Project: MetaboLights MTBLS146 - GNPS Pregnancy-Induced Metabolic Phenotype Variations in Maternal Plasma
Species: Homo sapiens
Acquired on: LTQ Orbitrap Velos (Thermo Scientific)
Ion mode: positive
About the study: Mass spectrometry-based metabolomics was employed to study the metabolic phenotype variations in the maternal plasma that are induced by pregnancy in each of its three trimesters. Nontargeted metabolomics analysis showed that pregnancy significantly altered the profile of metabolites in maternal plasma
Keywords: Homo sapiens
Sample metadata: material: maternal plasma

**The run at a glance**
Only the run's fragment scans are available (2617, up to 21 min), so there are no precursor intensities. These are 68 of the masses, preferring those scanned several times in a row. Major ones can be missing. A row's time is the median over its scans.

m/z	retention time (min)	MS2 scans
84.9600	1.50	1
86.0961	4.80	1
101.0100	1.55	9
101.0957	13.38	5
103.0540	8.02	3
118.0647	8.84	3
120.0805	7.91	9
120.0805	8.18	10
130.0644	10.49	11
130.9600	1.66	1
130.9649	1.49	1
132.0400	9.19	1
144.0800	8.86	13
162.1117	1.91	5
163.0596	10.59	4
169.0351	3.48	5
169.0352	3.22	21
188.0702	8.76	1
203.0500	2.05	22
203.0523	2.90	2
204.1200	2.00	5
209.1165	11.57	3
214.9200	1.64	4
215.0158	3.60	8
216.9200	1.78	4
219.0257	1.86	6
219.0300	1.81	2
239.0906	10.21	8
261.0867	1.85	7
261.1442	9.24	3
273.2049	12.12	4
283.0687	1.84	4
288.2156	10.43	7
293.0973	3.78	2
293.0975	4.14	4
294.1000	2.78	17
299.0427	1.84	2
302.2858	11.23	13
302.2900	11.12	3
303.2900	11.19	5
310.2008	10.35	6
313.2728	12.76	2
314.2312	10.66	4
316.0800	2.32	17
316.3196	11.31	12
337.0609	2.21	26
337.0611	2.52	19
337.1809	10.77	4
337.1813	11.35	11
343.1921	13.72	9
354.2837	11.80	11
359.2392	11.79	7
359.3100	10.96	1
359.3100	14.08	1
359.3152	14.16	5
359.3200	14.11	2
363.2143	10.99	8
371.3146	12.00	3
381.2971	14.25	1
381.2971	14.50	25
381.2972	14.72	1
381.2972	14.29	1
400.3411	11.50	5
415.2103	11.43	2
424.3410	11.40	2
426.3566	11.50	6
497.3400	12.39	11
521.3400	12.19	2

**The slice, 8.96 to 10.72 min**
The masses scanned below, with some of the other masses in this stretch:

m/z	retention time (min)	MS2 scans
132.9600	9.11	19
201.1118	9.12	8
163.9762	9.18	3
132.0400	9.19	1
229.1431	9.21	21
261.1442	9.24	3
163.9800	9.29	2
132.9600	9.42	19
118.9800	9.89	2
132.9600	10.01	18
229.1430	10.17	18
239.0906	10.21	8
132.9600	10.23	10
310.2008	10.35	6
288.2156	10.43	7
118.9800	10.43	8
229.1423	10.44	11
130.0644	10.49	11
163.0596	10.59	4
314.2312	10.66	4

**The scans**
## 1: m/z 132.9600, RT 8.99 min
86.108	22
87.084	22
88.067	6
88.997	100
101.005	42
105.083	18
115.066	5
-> Likely inorganic or metal-containing ion. A better scan would help confirm this.

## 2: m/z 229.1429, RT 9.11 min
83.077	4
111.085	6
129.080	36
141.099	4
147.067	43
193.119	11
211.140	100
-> Composition C12H21O4+; not identified further. A better scan would help confirm this. Some main peaks are unassigned, so the spectrum may be mixed.

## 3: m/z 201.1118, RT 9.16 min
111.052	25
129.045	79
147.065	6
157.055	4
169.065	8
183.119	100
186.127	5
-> Tentative composition C10H17O4+. This spectrum alone may not be enough to confirm it. Some main peaks are unassigned, so the spectrum may be mixed.

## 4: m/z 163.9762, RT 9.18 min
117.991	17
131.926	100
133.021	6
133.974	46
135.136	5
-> Likely inorganic or metal-containing ion. A better scan would help confirm this.

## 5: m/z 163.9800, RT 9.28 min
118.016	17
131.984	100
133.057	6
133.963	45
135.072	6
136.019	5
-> Likely inorganic or metal-containing ion. A better scan would help confirm this.

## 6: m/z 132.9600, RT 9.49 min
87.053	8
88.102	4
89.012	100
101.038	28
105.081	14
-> Likely inorganic or metal-containing ion. A better scan would help confirm this.

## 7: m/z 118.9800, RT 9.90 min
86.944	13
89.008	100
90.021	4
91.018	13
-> Likely inorganic or metal-containing ion. A better scan would help confirm this.

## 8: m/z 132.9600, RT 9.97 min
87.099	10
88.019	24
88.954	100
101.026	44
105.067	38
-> Likely inorganic or metal-containing ion. A better scan would help confirm this.

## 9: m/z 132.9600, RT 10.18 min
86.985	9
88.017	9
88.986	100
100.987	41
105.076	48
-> Likely inorganic or metal-containing ion. A better scan would help confirm this.

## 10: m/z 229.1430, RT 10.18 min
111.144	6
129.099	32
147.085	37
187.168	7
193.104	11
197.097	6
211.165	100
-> Tentative composition C12H21O4+. A better scan would help confirm this. Some main peaks are unassigned, so the spectrum may be mixed.

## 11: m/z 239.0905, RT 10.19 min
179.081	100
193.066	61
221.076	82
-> Tentative composition C12H15O5+. A better scan would help confirm this. Some main peaks are unassigned, so the spectrum may be mixed.

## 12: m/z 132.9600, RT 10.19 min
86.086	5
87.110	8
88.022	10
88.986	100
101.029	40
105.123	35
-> Likely inorganic or metal-containing ion. A better scan would help confirm this.

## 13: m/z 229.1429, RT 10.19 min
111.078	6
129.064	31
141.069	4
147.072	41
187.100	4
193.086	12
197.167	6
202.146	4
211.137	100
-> Tentative composition C12H21O4+. A better scan would help confirm this. Some main peaks are unassigned, so the spectrum may be mixed.

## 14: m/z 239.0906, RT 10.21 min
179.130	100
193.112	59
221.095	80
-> Tentative composition C12H15O5+. A better scan would help confirm this. Some main peaks are unassigned, so the spectrum may be mixed.

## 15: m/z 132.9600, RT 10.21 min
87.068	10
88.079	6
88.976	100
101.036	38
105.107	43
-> Likely inorganic or metal-containing ion. A better scan would help confirm this.

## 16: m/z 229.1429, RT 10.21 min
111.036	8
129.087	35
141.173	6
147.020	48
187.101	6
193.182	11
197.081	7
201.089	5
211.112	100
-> Tentative composition C12H21O4+. A better scan would help confirm this. Some main peaks are unassigned, so the spectrum may be mixed.

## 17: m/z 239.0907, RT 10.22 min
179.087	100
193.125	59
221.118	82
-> Tentative composition C12H15O5+. A better scan would help confirm this. Some main peaks are unassigned, so the spectrum may be mixed.

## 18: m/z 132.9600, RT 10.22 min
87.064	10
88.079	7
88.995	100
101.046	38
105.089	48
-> Likely inorganic or metal-containing ion. A better scan would help confirm this.

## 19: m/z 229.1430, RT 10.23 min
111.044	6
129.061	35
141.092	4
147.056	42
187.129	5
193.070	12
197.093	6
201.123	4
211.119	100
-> Composition C12H21O4+; not identified further. A better scan would help confirm this. Some main peaks are unassigned, so the spectrum may be mixed.

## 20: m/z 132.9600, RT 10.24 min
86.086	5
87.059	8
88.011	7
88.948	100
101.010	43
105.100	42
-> Likely inorganic or metal-containing ion. A better scan would help confirm this.

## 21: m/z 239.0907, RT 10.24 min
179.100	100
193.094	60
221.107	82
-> Tentative composition C12H15O5+. A better scan would help confirm this. Some main peaks are unassigned, so the spectrum may be mixed.

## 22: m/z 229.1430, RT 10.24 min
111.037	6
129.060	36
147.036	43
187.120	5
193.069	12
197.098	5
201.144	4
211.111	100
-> Tentative composition C12H21O4+. A better scan would help confirm this. Some main peaks are unassigned, so the spectrum may be mixed.

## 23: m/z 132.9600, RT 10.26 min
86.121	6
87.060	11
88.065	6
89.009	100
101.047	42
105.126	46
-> Likely inorganic or metal-containing ion. A better scan would help confirm this.

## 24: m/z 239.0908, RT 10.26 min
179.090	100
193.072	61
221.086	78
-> Tentative composition C12H15O5+. A better scan would help confirm this. Some main peaks are unassigned, so the spectrum may be mixed.

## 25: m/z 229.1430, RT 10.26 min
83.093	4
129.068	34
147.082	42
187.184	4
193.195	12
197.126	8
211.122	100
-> Tentative composition C12H21O4+. A better scan would help confirm this. Some main peaks are unassigned, so the spectrum may be mixed.

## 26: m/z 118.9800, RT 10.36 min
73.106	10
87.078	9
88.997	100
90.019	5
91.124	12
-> Likely inorganic or metal-containing ion. A better scan would help confirm this.

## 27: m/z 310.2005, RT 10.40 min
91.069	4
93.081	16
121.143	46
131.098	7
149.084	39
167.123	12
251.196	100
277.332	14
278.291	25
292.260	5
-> C15H29NNaO4+; most likely C15H29NO4 as [M+Na]+. No structure assigned. Another ion of the same compound would help confirm this.
Fragment ions: m/z 251.196 C14H28NaO2+ (CHNO2 lost)

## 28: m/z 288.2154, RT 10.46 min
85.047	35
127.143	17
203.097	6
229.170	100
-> Tentative composition C15H30NO4+. A better scan would help confirm this. Some main peaks are unassigned, so the spectrum may be mixed.

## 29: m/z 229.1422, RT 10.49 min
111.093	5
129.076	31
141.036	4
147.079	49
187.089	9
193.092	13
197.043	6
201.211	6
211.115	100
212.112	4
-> Tentative composition C12H21O4+. A better scan would help confirm this. Some main peaks are unassigned, so the spectrum may be mixed.

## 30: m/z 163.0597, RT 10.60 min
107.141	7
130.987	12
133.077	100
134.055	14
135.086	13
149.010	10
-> Tentative composition C6H11O5+. A better scan would help confirm this. Some main peaks are unassigned, so the spectrum may be mixed.

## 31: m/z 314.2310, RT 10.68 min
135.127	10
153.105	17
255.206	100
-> Tentative composition C17H32NO4+. A better scan would help confirm this. Some main peaks are unassigned, so the spectrum may be mixed.

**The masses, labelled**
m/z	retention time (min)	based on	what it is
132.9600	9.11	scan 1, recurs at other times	probably an inorganic or metal-containing ion (perhaps background, or a peak's tail)
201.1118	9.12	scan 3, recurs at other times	tentatively C10H17O4+ (the spectrum may be mixed) (perhaps background, or a peak's tail)
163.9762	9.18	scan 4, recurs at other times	probably an inorganic or metal-containing ion (perhaps background, or a peak's tail)
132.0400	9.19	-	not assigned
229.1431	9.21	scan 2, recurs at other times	probably C12H21O4+ (the spectrum may be mixed) (perhaps background, or a peak's tail)
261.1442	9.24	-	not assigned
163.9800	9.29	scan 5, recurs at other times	probably an inorganic or metal-containing ion (perhaps background, or a peak's tail)
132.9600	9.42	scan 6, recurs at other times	probably an inorganic or metal-containing ion (perhaps background, or a peak's tail)
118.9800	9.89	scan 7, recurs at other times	probably an inorganic or metal-containing ion (perhaps background, or a peak's tail)
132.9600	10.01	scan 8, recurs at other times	probably an inorganic or metal-containing ion (perhaps background, or a peak's tail)
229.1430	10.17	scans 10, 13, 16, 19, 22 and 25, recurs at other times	tentatively C12H21O4+ (the spectrum may be mixed) (perhaps background, or a peak's tail)
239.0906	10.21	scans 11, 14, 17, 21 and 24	tentatively C12H15O5+ (the spectrum may be mixed)
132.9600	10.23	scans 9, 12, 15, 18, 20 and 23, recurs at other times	probably an inorganic or metal-containing ion (perhaps background, or a peak's tail)
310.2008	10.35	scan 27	probably C15H29NO4 [M+Na]+
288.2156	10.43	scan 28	tentatively C15H30NO4+ (the spectrum may be mixed)
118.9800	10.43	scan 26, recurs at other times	probably an inorganic or metal-containing ion (perhaps background, or a peak's tail)
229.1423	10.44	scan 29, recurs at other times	tentatively C12H21O4+ (the spectrum may be mixed) (perhaps background, or a peak's tail)
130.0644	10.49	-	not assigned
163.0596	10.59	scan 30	tentatively C6H11O5+ (the spectrum may be mixed)
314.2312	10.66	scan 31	tentatively C17H32NO4+ (the spectrum may be mixed)